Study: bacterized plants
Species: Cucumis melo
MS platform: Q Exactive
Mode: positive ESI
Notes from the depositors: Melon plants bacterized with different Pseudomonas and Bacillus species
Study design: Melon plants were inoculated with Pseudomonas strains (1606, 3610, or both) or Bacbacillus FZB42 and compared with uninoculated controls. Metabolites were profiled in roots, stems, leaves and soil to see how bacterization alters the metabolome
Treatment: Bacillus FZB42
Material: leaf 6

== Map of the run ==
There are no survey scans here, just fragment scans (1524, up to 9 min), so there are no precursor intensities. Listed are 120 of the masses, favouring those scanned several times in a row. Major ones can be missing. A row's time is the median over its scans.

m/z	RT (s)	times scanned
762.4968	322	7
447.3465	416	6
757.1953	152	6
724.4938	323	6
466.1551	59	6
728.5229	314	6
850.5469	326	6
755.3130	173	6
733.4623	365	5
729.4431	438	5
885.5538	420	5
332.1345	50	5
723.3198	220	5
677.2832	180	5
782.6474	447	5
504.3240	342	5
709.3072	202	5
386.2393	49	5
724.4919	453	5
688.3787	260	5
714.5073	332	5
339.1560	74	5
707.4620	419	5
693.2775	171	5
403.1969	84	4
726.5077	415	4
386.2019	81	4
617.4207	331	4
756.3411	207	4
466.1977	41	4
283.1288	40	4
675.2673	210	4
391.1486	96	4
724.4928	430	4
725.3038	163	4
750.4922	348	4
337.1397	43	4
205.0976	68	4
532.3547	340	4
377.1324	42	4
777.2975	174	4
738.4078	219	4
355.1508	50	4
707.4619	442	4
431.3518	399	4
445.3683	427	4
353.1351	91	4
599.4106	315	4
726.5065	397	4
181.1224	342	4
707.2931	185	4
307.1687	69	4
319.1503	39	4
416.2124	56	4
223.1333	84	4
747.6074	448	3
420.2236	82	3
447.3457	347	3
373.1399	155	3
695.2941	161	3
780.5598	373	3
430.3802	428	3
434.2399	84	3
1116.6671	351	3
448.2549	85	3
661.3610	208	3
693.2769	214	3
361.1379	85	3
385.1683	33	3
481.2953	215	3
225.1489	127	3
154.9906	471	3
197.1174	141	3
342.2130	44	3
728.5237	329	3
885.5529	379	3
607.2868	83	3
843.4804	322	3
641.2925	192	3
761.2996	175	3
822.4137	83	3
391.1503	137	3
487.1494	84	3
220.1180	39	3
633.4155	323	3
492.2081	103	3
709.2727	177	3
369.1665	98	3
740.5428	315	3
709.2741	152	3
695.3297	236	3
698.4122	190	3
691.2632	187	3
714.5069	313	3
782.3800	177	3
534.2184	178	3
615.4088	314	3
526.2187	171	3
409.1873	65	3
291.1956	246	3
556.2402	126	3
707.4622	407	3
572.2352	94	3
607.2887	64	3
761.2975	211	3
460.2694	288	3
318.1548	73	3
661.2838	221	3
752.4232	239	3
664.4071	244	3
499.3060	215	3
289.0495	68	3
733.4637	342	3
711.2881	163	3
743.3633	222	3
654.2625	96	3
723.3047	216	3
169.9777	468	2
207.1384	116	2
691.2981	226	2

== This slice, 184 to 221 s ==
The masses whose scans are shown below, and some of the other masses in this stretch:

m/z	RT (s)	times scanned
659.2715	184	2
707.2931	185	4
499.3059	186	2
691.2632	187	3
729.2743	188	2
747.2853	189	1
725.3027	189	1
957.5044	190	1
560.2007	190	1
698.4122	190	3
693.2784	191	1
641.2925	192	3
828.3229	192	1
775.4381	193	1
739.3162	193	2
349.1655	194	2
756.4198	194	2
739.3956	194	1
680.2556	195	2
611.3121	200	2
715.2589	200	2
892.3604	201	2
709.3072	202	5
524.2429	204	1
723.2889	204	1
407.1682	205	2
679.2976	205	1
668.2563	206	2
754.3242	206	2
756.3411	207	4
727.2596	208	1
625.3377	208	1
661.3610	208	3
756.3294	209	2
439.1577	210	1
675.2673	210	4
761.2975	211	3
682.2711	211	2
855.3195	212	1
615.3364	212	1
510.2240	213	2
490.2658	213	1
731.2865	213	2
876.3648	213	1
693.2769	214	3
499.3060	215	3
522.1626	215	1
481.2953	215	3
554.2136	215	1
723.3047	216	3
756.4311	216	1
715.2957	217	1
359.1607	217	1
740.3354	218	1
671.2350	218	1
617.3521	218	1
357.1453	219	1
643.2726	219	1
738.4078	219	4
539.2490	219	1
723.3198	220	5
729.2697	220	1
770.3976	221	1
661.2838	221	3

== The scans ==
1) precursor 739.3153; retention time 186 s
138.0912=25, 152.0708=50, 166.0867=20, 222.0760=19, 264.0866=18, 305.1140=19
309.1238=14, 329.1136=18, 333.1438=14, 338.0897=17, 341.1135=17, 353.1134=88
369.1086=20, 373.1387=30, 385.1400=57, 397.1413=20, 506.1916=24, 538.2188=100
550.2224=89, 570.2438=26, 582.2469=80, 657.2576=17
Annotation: Fragments with one fitting formula: 166.0867 C9H12NO2+, 152.0708 C8H10NO2+.

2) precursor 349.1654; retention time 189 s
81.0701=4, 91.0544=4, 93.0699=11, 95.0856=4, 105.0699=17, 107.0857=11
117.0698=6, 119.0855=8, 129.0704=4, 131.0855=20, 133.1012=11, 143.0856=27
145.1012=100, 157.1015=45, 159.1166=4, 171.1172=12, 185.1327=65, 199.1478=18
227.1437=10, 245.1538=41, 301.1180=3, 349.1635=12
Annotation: Best ion formula, uncertain: C19H25O6+. (p = 0.51).
Peaks: 93.0699 = C7H9+ | 95.0856 = C7H11+ | 105.0699 = C8H9+ | 107.0857 = C8H11+ | 117.0698 = C9H9+ | 119.0855 = C9H11+ | 129.0704 = C10H9+ | 131.0855 = C10H11+ | 133.1012 = C10H13+ | 143.0856 = C11H11+ | 145.1012 = C11H13+ | 157.1015 = C12H13+ | 159.1166 = C12H15+ | 171.1172 = C13H15+ | 185.1327 = C14H17+ | 199.1478 = C15H19+ | 227.1437 = C16H19O+ | 245.1538 = C16H21O2+ | 349.1635 = precursor

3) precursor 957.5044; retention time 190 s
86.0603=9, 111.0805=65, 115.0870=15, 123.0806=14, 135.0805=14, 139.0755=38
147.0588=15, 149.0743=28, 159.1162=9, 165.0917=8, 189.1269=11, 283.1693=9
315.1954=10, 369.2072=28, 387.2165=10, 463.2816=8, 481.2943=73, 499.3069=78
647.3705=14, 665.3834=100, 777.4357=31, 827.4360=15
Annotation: Fragments with one fitting formula: 165.0917 C10H13O2+, 159.1162 C12H15+, 135.0805 C9H11O+, 123.0806 C8H11O+, 115.0870 C5H11N2O+, 111.0805 C7H11O+, 86.0603 C4H8NO+.

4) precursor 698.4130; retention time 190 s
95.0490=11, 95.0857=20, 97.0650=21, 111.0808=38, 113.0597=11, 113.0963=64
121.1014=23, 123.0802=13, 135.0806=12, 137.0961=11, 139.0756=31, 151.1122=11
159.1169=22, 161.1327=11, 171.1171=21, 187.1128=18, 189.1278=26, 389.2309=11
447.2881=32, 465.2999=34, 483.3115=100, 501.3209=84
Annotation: Composition C36H60NO12+; not identified further. (p = 0.95). Class: Steroids and steroid derivatives.
Peaks: 95.0490 = C6H7O+ | 95.0857 = C7H11+ | 97.0650 = C6H9O+ | 111.0808 = C7H11O+ | 113.0597 = C6H9O2+ | 113.0963 = C7H13O+ | 121.1014 = C9H13+ | 123.0802 = C8H11O+ | 135.0806 = C9H11O+ | 137.0961 = C9H13O+ | 139.0756 = C8H11O2+ | 151.1122 = C10H15O+ | 159.1169 = C12H15+ | 161.1327 = C12H17+ | 171.1171 = C13H15+ | 187.1128 = C13H15O+ | 189.1278 = C13H17O+ | 389.2309 = C23H33O5+ | 501.3209 = C30H45O6+

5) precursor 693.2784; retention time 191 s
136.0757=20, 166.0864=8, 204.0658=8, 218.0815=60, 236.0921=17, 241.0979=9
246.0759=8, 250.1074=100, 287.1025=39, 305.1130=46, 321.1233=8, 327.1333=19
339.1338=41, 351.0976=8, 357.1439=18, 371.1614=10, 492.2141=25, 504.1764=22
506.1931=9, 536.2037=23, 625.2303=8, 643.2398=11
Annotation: Best ion formula, uncertain: C35H41N4O11+. Another ion of the same compound would help confirm this. (p = 0.78).
Peaks: 136.0757 = C8H10NO+ | 166.0864 = C9H12NO2+ | 204.0658 = C11H10NO3+ | 218.0815 = C12H12NO3+ | 236.0921 = C12H14NO4+ | 241.0979 = C14H13N2O2+ | 246.0759 = C13H12NO4+ | 250.1074 = C13H16NO4+ | 287.1025 = C15H15N2O4+ | 305.1130 = C15H17N2O5+ | 321.1233 = C19H17N2O3+ | 327.1333 = C18H19N2O4+ | 339.1338 = C19H19N2O4+ | 351.0976 = C19H15N2O5+ | 357.1439 = C19H21N2O5+ | 371.1614 = C20H23N2O5+ | 492.2141 = C27H30N3O6+ | 504.1764 = C27H26N3O7+ | 506.1931 = C27H28N3O7+ | 536.2037 = C28H30N3O8+ | 625.2303 = C34H33N4O8+ | 643.2398 = C34H35N4O9+

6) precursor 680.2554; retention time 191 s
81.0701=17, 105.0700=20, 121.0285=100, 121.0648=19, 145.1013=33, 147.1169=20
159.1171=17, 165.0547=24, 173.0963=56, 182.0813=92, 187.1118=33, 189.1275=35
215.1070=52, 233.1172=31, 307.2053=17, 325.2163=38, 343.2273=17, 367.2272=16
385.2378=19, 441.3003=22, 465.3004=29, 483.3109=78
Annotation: Fragments with one fitting formula: 159.1171 C12H15+, 147.1169 C11H15+, 145.1013 C11H13+, 121.0648 C8H9O+, 105.0700 C8H9+, 81.0701 C6H9+.

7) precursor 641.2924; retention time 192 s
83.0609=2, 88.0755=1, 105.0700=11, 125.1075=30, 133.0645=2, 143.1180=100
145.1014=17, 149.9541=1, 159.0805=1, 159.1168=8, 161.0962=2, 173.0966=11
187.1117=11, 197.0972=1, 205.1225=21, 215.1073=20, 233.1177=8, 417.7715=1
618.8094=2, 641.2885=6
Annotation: Fragments with one fitting formula: 159.1168 C12H15+, 145.1014 C11H13+, 143.1180 C7H15N2O+, 125.1075 C7H13N2+, 105.0700 C8H9+. Candidate ion formulas, none certain: C30H45N2O13+, score 0.47.

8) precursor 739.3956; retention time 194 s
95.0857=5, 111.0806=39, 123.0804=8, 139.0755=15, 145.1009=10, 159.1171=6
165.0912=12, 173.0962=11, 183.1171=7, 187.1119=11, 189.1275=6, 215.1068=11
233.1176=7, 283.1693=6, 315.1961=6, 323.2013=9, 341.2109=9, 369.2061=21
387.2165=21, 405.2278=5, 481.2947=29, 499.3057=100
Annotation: Ion C38H59O14+, likely [M+H]+ of C38H58O14; structure open. (p = 0.73). Class: Steroids and steroid derivatives.
Chance of each structure for C38H58O14 [M+H]+: 0.15 CC(=O)OC(C)(C)C=CC(=O)C(C)(O)C1C(O)CC2(C)C3C(O)C=C4C(CC(OC5OC(CO)C(O)C(O)C5O)C(O)C4(C)C)C3(C)C(=O)CC12C (in silico) | 0.85 something else
Peaks: 95.0857 = C7H11+ | 111.0806 = C7H11O+ | 123.0804 = C8H11O+ | 139.0755 = C8H11O2+ | 145.1009 = C11H13+ | 159.1171 = C12H15+ | 165.0912 = C10H13O2+ | 173.0962 = C12H13O+ | 183.1171 = C14H15+ | 187.1119 = C13H15O+ | 189.1275 = C13H17O+ | 215.1068 = C14H15O2+ | 233.1176 = C14H17O3+ | 283.1693 = C19H23O2+ | 315.1961 = C20H27O3+ | 323.2013 = C22H27O2+ | 341.2109 = C22H29O3+ | 369.2061 = C23H29O4+ | 387.2165 = C23H31O5+ | 405.2278 = C23H33O6+ | 481.2947 = C30H41O5+ | 499.3057 = C30H43O6+

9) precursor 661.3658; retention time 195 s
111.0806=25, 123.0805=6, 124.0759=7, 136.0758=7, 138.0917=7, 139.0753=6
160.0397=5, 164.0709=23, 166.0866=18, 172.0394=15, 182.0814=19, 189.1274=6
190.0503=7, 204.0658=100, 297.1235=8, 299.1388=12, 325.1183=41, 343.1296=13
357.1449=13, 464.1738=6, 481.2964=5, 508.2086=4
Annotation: Fragments with one fitting formula: 138.0917 C8H12NO+, 136.0758 C8H10NO+, 124.0759 C7H10NO+, 123.0805 C8H11O+, 111.0806 C7H11O+.

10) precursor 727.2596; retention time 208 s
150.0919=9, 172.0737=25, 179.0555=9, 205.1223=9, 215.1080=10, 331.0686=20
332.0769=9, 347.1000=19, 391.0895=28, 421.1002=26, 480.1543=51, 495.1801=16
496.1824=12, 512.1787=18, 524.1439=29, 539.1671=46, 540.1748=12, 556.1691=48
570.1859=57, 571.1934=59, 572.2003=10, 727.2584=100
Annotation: Fragments with one fitting formula: 150.0919 C9H12NO+.

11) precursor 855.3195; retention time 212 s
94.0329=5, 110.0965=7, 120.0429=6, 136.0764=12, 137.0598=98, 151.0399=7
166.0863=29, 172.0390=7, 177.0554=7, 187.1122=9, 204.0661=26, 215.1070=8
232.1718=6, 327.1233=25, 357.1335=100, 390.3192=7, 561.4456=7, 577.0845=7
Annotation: Fragments with one fitting formula: 136.0764 C8H10NO+, 110.0965 C7H12N+.

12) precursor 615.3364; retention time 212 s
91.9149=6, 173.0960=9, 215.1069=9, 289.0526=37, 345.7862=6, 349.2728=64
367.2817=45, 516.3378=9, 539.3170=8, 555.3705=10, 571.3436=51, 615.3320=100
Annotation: Ion C29H52NaO12+, likely [M+Na]+ of C29H52O12; structure open. (p = 0.87).
Peaks: 173.0960 = C12H13O+ | 215.1069 = C14H15O2+ | 289.0526 = C9H14NaO9+ | 367.2817 = C20H40NaO4+ | 571.3436 = C28H52NaO10+ | 615.3320 = precursor

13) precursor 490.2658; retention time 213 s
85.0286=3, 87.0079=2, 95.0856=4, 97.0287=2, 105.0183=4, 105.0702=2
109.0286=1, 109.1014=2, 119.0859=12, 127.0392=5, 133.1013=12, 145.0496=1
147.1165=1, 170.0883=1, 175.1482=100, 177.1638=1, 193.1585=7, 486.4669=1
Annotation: Candidate ion formulas, none certain: C23H40NO10+, score 0.90. If right, neutral C23H36O10, [M+NH4]+. If C23H40NO10+: assigned ions: 193.1585 C13H21O+, 175.1482 C13H19+, 133.1013 C10H13+, 127.0392 C6H7O3+, 119.0859 C9H11+.

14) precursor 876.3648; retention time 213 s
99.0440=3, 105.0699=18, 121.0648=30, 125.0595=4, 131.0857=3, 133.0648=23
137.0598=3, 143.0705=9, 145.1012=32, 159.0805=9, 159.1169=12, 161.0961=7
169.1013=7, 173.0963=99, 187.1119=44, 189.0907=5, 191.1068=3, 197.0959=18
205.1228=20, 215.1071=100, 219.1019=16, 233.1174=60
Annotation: Fragments with one fitting formula: 169.1013 C13H13+, 159.1169 C12H15+, 145.1012 C11H13+, 143.0705 C7H11O3+, 121.0648 C8H9O+, 105.0699 C8H9+.

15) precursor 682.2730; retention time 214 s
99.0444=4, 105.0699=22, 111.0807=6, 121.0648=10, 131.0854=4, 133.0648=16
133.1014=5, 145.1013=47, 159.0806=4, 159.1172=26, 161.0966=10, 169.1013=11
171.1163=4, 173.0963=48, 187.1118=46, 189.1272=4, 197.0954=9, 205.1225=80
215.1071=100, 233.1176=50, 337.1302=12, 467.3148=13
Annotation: Fragments with one fitting formula: 169.1013 C13H13+, 159.1172 C12H15+, 145.1013 C11H13+, 133.1014 C10H13+, 121.0648 C8H9O+, 111.0807 C7H11O+, 105.0699 C8H9+. Candidate ion formulas, none certain: C32H44NO15+, score 0.46.

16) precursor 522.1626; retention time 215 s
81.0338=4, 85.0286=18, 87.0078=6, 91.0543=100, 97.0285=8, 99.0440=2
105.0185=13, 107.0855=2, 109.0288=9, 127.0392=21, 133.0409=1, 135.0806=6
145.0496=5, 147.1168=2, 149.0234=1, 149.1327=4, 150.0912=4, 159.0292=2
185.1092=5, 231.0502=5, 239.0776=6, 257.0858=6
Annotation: Fragments with one fitting formula: 135.0806 C9H11O+, 127.0392 C6H7O3+, 109.0288 C6H5O2+, 105.0185 C3H5O4+, 97.0285 C5H5O2+, 91.0543 C7H7+, 87.0078 C3H3O3+, 85.0286 C4H5O2+. Often a marker: 91.0543 (benzyl or tropylium); isomers are possible. Candidate ion formulas, none certain: C24H28NO12+, score 0.49.

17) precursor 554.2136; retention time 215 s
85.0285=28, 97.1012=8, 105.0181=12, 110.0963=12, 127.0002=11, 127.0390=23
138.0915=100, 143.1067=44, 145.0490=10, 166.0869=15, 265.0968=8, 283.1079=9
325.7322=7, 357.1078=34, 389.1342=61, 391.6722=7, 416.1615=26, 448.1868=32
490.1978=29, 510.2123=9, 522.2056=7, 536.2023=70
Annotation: Best ion formula, uncertain: C28H32N3O9+. (p = 0.59).
Peaks: 85.0285 = C4H5O2+ | 97.1012 = C7H13+ | 105.0181 = C3H5O4+ | 110.0963 = C7H12N+ | 127.0390 = C6H7O3+ | 138.0915 = C8H12NO+ | 143.1067 = C8H15O2+ | 145.0490 = C6H9O4+ | 166.0869 = C9H12NO2+ | 265.0968 = C16H13N2O2+ | 283.1079 = C16H15N2O3+ | 357.1078 = C18H17N2O6+ | 389.1342 = C19H21N2O7+ | 416.1615 = C24H22N3O4+ | 448.1868 = C25H26N3O5+ | 490.1978 = C27H28N3O6+ | 536.2023 = C28H30N3O8+

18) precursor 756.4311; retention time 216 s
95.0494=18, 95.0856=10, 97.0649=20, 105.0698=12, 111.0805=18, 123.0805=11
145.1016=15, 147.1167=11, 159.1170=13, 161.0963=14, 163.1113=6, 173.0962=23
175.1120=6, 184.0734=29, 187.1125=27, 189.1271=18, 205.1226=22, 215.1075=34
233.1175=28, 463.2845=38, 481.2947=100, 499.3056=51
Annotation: Fragments with one fitting formula: 159.1170 C12H15+, 147.1167 C11H15+, 145.1016 C11H13+, 123.0805 C8H11O+, 111.0805 C7H11O+, 105.0698 C8H9+, 97.0649 C6H9O+, 95.0856 C7H11+, 95.0494 C6H7O+. Candidate ion formulas, none certain: C42H62NO11+, score 0.20.

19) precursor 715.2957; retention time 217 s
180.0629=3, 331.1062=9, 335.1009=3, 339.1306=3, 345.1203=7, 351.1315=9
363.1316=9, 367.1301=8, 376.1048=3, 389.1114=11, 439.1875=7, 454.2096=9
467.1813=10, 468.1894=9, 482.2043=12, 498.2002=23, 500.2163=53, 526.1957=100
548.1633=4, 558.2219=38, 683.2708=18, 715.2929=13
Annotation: Ion C36H44N4NaO10+, likely [M+Na]+ of C36H44N4O10; structure open. (p = 0.83). Class: Tetrapyrroles and derivatives.
Peaks: 331.1062 = C18H16N2NaO3+ | 389.1114 = C20H18N2NaO5+ | 468.1894 = C26H27N3NaO4+ | 498.2002 = C27H29N3NaO5+ | 683.2708 = C35H40N4NaO9+ | 715.2929 = precursor

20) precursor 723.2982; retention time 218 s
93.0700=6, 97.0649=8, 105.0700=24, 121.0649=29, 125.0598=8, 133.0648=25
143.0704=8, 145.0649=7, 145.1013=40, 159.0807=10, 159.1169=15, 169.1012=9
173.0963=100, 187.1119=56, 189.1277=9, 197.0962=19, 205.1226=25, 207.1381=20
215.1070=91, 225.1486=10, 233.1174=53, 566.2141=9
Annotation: Fragments with one fitting formula: 169.1012 C13H13+, 159.1169 C12H15+, 145.1013 C11H13+, 143.0704 C7H11O3+, 125.0598 C7H9O2+, 121.0649 C8H9O+, 105.0700 C8H9+, 97.0649 C6H9O+, 93.0700 C7H9+. Candidate ion formulas, none certain: C34H47N2O15+, score 0.34.

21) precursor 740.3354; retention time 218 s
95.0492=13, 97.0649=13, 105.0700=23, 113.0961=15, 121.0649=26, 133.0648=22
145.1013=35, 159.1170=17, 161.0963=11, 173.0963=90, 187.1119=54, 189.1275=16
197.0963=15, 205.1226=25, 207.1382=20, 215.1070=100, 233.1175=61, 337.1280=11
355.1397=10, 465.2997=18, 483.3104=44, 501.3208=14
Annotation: Candidate ion formulas, none certain: C32H54NO18+, score 0.87. If right, neutral C32H50O18, [M+NH4]+. If C32H54NO18+: fragment formulas: 501.3208 C30H45O6+, 483.3104 C30H43O5+, 465.2997 C30H41O4+, 355.1397 C17H23O8+, 337.1280 C17H21O7+, 233.1175 C14H17O3+, 215.1070 C14H15O2+, 207.1382 C13H19O2+, 205.1226 C13H17O2+, 197.0963 C14H13O+, 189.1275 C13H17O+, 187.1119 C13H15O+, 173.0963 C12H13O+, 161.0963 C11H13O+, 159.1170 C12H15+, 145.1013 C11H13+, 133.0648 C9H9O+, 121.0649 C8H9O+, 113.0961 C7H13O+, 105.0700 C8H9+, 97.0649 C6H9O+, 95.0492 C6H7O+.

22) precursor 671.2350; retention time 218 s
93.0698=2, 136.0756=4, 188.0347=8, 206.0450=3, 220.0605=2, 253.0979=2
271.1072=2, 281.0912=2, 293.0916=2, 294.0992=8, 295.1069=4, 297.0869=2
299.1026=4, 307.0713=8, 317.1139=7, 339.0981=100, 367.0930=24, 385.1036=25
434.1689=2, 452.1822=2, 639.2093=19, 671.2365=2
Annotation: Best ion formula, uncertain: C35H35N4O10+. (p = 0.70).
Peaks: 188.0347 = C10H6NO3+ | 295.1069 = C17H15N2O3+ | 307.0713 = C17H11N2O4+ | 317.1139 = C16H17N2O5+ | 339.0981 = C18H15N2O5+ | 367.0930 = C19H15N2O6+ | 385.1036 = C19H17N2O7+ | 639.2093 = C34H31N4O9+ | 671.2365 = precursor

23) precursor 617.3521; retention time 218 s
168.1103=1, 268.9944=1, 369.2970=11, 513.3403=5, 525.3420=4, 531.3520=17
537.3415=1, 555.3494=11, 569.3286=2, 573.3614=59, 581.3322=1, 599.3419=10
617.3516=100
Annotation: Ion C29H54NaO12+, likely [M+Na]+ of C29H54O12; structure open. (p = 0.76).
Peaks: 369.2970 = C20H42NaO4+ | 531.3520 = C26H52NaO9+ | 555.3494 = C28H52NaO9+ | 573.3614 = C28H54NaO10+ | 599.3419 = C29H52NaO11+ | 617.3516 = precursor

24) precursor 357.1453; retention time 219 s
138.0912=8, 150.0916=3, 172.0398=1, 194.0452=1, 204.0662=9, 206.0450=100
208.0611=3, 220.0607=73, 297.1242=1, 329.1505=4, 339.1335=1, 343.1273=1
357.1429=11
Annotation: Composition C19H21N2O5+; not identified further. (p = 0.93).
Peaks: 138.0912 = C8H12NO+ | 204.0662 = C11H10NO3+ | 206.0450 = C10H8NO4+ | 220.0607 = C11H10NO4+ | 357.1429 = precursor

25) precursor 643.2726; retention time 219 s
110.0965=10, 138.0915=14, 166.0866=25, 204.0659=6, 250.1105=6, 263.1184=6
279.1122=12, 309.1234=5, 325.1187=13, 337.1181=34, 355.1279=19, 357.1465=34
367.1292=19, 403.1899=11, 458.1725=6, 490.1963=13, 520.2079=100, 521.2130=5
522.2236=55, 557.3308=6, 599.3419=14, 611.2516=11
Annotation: Fragments with one fitting formula: 138.0915 C8H12NO+, 110.0965 C7H12N+.

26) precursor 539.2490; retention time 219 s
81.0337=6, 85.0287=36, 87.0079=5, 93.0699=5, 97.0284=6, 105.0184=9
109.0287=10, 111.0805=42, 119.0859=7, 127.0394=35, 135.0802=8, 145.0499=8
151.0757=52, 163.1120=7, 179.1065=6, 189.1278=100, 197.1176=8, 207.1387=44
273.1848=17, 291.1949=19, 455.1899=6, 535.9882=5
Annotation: Candidate ion formulas, none certain: C27H39O11+, score 0.82. If right, neutral C27H38O11, [M+H]+. If C27H39O11+: assigned ions: 455.1899 C22H31O10+, 291.1949 C18H27O3+, 273.1848 C18H25O2+, 207.1387 C13H19O2+, 197.1176 C11H17O3+, 189.1278 C13H17O+, 179.1065 C11H15O2+, 163.1120 C11H15O+, 151.0757 C9H11O2+, 145.0499 C6H9O4+, 135.0802 C9H11O+, 127.0394 C6H7O3+, 119.0859 C9H11+, 111.0805 C7H11O+, 109.0287 C6H5O2+, 105.0184 C3H5O4+, 97.0284 C5H5O2+, 93.0699 C7H9+, 87.0079 C3H3O3+, 85.0287 C4H5O2+, 81.0337 C5H5O+.

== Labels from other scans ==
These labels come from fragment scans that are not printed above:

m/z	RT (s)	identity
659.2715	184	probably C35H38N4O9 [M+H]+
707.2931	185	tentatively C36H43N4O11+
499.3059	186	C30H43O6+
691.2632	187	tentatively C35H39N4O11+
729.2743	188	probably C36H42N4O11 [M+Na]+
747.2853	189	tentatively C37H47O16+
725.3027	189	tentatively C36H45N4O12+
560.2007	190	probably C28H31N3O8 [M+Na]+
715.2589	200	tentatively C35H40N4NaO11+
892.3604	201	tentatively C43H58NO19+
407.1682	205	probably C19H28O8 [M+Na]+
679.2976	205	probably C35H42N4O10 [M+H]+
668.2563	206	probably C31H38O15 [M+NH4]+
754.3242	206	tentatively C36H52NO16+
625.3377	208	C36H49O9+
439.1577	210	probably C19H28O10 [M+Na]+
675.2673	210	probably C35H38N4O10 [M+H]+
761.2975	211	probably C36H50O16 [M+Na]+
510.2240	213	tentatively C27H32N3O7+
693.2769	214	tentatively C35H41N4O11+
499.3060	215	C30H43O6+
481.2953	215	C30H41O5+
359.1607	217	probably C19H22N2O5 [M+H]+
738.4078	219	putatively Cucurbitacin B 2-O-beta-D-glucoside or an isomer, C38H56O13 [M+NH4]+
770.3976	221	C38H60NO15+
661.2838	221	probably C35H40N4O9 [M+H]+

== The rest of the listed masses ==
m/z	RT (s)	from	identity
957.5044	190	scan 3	not assigned
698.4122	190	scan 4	C36H60NO12+
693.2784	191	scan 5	tentatively C35H41N4O11+
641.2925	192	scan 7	not assigned
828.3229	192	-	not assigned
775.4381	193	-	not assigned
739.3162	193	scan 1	not assigned
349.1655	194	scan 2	tentatively C19H25O6+
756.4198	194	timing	probably [M+NH4]+ of the molecule that gives 739.3956 (C38H58O14)
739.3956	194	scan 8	probably C38H58O14 [M+H]+
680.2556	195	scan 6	not assigned
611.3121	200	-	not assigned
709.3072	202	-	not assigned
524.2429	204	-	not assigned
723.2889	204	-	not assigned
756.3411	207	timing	probably [M+NH4]+ of the molecule that gives 761.2975 (C36H50O16)
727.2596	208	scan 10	not assigned
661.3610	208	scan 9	not assigned
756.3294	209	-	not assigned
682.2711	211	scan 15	not assigned
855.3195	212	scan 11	not assigned
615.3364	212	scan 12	probably C29H52O12 [M+Na]+
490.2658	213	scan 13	not assigned
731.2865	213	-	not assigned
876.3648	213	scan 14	not assigned
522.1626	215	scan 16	not assigned
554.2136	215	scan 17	tentatively C28H32N3O9+
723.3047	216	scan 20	not assigned
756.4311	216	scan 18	not assigned
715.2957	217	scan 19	probably C36H44N4O10 [M+Na]+
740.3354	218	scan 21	not assigned
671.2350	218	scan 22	tentatively C35H35N4O10+
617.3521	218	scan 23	probably C29H54O12 [M+Na]+
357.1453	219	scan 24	C19H21N2O5+
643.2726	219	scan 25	not assigned
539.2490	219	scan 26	not assigned
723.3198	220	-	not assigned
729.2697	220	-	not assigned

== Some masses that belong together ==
- At 194 s, 2 masses probably come from one molecule, C38H58O14: 739.3956 [M+H]+ and 756.4198 [M+NH4]+.
- At 211 s, 2 masses probably come from one molecule, C36H50O16: 761.2975 [M+Na]+ and 756.3411 [M+NH4]+.